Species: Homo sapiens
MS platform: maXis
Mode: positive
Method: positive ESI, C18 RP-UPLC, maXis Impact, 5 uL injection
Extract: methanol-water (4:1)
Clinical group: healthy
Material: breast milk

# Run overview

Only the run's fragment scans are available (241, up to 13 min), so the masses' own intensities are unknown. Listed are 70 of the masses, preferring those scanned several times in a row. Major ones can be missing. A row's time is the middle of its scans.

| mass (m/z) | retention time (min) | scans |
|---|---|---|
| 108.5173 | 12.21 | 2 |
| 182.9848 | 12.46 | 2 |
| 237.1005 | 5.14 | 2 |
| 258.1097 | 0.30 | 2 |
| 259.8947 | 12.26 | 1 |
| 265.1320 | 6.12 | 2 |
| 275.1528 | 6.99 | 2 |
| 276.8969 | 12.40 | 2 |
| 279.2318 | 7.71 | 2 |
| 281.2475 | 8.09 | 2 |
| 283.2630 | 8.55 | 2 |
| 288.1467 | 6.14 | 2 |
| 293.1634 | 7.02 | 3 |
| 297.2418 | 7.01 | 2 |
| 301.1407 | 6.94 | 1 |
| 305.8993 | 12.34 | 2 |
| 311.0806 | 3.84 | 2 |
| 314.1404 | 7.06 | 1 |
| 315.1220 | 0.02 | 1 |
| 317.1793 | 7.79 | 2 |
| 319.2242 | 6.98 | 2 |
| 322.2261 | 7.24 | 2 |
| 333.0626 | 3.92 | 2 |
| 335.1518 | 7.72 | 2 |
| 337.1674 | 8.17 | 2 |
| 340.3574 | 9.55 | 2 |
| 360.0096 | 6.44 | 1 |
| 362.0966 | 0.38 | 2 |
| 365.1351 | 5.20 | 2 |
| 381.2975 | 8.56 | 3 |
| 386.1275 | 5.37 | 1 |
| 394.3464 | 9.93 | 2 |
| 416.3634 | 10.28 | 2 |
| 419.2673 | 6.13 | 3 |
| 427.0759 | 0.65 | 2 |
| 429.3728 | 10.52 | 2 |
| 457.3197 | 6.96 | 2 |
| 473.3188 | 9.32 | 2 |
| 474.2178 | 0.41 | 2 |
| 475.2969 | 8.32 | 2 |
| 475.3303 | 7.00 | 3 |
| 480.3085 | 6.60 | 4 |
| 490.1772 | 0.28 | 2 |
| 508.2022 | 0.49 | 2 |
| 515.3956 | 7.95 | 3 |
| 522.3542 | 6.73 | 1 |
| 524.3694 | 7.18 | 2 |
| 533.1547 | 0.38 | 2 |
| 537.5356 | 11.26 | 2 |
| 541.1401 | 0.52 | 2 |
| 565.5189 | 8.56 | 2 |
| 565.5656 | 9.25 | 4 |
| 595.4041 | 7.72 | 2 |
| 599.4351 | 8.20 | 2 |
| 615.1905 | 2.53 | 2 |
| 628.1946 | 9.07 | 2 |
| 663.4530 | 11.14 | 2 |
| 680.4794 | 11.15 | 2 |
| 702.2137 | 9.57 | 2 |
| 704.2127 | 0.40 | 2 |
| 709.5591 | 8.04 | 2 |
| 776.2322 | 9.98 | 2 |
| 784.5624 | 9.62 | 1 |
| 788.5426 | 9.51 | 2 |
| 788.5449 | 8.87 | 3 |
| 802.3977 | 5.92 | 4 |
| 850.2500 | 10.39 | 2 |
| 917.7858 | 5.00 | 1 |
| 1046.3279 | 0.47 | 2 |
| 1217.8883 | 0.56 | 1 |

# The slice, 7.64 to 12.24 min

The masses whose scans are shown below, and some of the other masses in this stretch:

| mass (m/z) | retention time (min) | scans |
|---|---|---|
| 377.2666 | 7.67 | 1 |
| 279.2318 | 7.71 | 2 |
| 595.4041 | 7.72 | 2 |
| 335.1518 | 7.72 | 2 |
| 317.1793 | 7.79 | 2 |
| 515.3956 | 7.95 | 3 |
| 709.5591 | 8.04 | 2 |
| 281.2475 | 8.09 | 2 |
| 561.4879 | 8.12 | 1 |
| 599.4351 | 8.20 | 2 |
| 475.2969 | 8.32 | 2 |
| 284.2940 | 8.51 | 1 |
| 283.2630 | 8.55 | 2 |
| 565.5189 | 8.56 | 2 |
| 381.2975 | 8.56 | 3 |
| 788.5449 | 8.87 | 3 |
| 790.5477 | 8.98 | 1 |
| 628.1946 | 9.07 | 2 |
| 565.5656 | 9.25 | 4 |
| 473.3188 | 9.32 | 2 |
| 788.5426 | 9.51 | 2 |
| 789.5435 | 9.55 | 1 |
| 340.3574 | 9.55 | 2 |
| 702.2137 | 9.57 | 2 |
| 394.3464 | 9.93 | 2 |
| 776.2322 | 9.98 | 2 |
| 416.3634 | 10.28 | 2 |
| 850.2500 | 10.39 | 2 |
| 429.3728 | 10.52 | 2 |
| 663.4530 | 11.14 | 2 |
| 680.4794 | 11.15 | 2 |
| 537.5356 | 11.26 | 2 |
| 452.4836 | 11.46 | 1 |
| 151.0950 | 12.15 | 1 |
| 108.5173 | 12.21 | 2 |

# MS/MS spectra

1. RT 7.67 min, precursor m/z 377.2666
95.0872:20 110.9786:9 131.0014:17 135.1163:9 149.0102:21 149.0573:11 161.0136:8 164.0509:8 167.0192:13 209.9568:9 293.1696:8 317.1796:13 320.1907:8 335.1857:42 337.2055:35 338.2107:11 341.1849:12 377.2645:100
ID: Composition C21H38NaO4+; not identified further. This ion alone may not settle the call. Much of the strong signal is not assigned to this ion.

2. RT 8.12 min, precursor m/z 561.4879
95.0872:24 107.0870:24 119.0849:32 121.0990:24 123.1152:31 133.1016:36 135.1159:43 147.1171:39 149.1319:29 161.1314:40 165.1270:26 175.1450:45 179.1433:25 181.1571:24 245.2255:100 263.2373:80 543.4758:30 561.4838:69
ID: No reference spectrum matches. No confident formula. Mass differences fit H2O to 543.4758. By mass alone: 149.1319 C11H17+, 147.1171 C11H15+, 133.1016 C10H13+, 119.0849 C9H11+.

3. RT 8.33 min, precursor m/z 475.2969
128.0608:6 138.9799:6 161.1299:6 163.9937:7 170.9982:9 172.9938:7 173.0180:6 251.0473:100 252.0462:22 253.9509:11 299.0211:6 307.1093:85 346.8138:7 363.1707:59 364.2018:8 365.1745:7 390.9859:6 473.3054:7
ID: [M+H]+ of C28H43O4P; best candidate, uncertain: bis(2,4-ditert-butylphenyl) hydrogen phosphate, CC(C)(C)c1ccc(OP(=O)(O)Oc2ccc(C(C)(C)C)cc2C(C)(C)C)c(C(C)(C)C)c1. Class: Organic phosphoric acids and derivatives. A better scan would help confirm this.
Candidates for C28H43O4P [M+H]+, with the chance of each:
  bis(2,4-ditert-butylphenyl) hydrogen phosphate, CC(C)(C)c1ccc(OP(=O)(O)Oc2ccc(C(C)(C)C)cc2C(C)(C)C)c(C(C)(C)C)c1, p=54%
  something else, p=46%
Annotated peaks:
  251.0473: C12H12O4P+
  307.1093: C16H20O4P+
  363.1707: C20H28O4P+

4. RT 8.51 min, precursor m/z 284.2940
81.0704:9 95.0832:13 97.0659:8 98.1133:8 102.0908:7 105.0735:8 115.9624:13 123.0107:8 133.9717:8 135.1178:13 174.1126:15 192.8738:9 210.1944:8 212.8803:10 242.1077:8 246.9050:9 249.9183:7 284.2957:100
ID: Best ion formula, uncertain: C18H38NO+.

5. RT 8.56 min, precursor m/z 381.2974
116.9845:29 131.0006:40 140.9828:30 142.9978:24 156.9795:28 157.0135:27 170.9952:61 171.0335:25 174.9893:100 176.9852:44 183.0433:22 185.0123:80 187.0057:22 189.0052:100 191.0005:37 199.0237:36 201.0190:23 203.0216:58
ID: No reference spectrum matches. No confident formula. By mass alone: 157.0135 C6H5O5+, 142.9978 C5H3O5+.

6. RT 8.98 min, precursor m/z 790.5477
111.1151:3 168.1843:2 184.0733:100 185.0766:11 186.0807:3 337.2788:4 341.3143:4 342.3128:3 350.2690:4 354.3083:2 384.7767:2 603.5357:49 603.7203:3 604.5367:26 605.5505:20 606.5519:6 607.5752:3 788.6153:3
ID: A weak lead: PS 36:2, C42H78NO10P, [M+H]+. The selected precursor is its M+2 isotope peak.

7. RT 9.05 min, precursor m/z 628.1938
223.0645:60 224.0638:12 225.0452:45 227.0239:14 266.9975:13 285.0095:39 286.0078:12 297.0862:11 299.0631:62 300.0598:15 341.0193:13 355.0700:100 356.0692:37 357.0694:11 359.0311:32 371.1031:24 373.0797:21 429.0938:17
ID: Likely siloxane background ion.

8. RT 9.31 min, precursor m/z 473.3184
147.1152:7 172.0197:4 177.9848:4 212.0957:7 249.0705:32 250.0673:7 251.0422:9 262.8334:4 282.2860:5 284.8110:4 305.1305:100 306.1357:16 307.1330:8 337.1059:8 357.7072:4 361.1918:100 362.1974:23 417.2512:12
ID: Likely formula C29H45O3P ([M+H]+, ion C29H46O3P+). A better scan would help confirm this.
Candidates for C29H45O3P [M+H]+, with the chance of each:
  bis(2,4-ditert-butylphenyl) methyl phosphite, COP(Oc1ccc(C(C)(C)C)cc1C(C)(C)C)Oc1ccc(C(C)(C)C)cc1C(C)(C)C, p=19%
  CC(C)(C)c1ccc(OP(C)(=O)Oc2ccc(C(C)(C)C)cc2C(C)(C)C)c(C(C)(C)C)c1, p=10%
  something else, p=71%
Annotated peaks:
  305.1305: C17H22O3P+
  361.1918: C21H30O3P+

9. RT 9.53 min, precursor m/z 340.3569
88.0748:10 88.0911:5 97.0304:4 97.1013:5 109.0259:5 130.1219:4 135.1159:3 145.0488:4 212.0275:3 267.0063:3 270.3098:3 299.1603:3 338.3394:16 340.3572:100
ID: Best ion formula, uncertain: C22H46NO+. A better scan would help confirm this.

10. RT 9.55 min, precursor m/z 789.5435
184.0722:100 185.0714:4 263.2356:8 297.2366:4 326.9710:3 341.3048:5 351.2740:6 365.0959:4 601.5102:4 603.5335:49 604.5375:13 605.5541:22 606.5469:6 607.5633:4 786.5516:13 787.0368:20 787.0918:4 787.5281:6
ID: Best ion formula, uncertain: C42H79NO10P+. The selected precursor is its M+1 isotope peak.

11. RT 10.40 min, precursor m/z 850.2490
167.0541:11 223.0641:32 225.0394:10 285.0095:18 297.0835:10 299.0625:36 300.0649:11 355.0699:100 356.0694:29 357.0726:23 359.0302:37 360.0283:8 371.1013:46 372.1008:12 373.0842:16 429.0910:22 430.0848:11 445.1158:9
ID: Likely siloxane background ion.

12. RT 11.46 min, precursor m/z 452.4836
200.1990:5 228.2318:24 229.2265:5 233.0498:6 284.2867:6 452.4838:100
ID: Best ion formula, uncertain: C30H62NO+.
Candidates for C30H61NO [M+H]+, with the chance of each:
  N-hexadecyltetradecanamide, CCCCCCCCCCCCCCCCNC(=O)CCCCCCCCCCCCC, p=36%
  N-octadecyldodecanamide, CCCCCCCCCCCCCCCCCCNC(=O)CCCCCCCCCCC, p=8%
  something else, p=56%
Annotated peaks:
  228.2318: C14H30NO+
  452.4838: precursor

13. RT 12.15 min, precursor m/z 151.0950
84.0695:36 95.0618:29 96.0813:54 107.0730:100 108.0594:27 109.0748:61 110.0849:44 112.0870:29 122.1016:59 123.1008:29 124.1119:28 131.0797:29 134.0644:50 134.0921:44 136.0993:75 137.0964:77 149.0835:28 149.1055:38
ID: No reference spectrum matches. No confident formula. Mass differences fit CO to 123.1008.

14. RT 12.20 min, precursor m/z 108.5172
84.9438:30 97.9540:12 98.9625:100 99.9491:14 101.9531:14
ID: Likely inorganic or metal-containing ion. A better scan would help confirm this.

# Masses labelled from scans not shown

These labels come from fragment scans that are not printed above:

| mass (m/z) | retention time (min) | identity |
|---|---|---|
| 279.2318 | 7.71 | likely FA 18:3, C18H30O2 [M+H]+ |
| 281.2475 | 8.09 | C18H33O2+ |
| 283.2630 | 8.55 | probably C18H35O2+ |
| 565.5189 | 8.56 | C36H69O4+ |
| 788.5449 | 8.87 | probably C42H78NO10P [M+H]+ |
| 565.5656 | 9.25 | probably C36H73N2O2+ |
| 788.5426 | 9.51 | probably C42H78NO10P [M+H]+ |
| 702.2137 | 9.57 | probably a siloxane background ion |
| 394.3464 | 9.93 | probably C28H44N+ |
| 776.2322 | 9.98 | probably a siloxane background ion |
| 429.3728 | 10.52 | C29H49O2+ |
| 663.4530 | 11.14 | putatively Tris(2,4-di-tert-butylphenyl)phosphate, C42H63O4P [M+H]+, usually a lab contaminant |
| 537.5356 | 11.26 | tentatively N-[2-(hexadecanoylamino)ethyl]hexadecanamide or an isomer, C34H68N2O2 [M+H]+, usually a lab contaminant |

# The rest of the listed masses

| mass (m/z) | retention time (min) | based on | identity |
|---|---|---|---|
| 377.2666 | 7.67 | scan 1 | probably C21H38NaO4+ (the spectrum may be mixed) |
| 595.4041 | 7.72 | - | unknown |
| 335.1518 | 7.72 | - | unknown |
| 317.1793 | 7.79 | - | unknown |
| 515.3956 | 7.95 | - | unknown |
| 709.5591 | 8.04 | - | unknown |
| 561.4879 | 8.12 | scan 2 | unknown |
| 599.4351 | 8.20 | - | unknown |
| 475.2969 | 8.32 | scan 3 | tentatively bis(2,4-ditert-butylphenyl) hydrogen phosphate, C28H43O4P [M+H]+, usually a lab contaminant |
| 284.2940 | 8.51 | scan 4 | tentatively C18H38NO+ |
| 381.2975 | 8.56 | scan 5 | unknown |
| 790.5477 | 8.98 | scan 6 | perhaps an isotope peak of C42H79NO10P+ |
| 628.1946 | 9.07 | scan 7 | probably a siloxane background ion |
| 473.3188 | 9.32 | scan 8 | probably C29H45O3P [M+H]+ |
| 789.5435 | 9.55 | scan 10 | perhaps an isotope peak of C42H79NO10P+ |
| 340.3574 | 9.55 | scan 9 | tentatively C22H46NO+ |
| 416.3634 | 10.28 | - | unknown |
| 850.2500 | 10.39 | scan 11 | probably a siloxane background ion |
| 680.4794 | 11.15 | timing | probably [M+NH4]+ of the molecule that gives 663.4530 (putatively Tris(2,4-di-tert-butylphenyl)phosphate), usually a lab contaminant |
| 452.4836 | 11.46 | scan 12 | tentatively C30H62NO+ |
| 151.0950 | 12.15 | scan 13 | unknown |
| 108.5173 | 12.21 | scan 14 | probably an inorganic or metal-containing ion |

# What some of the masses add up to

- At 11.14 min, 2 masses probably come from one molecule, putatively Tris(2,4-di-tert-butylphenyl)phosphate (C42H63O4P), usually a lab contaminant: 663.4530 [M+H]+ and 680.4794 [M+NH4]+.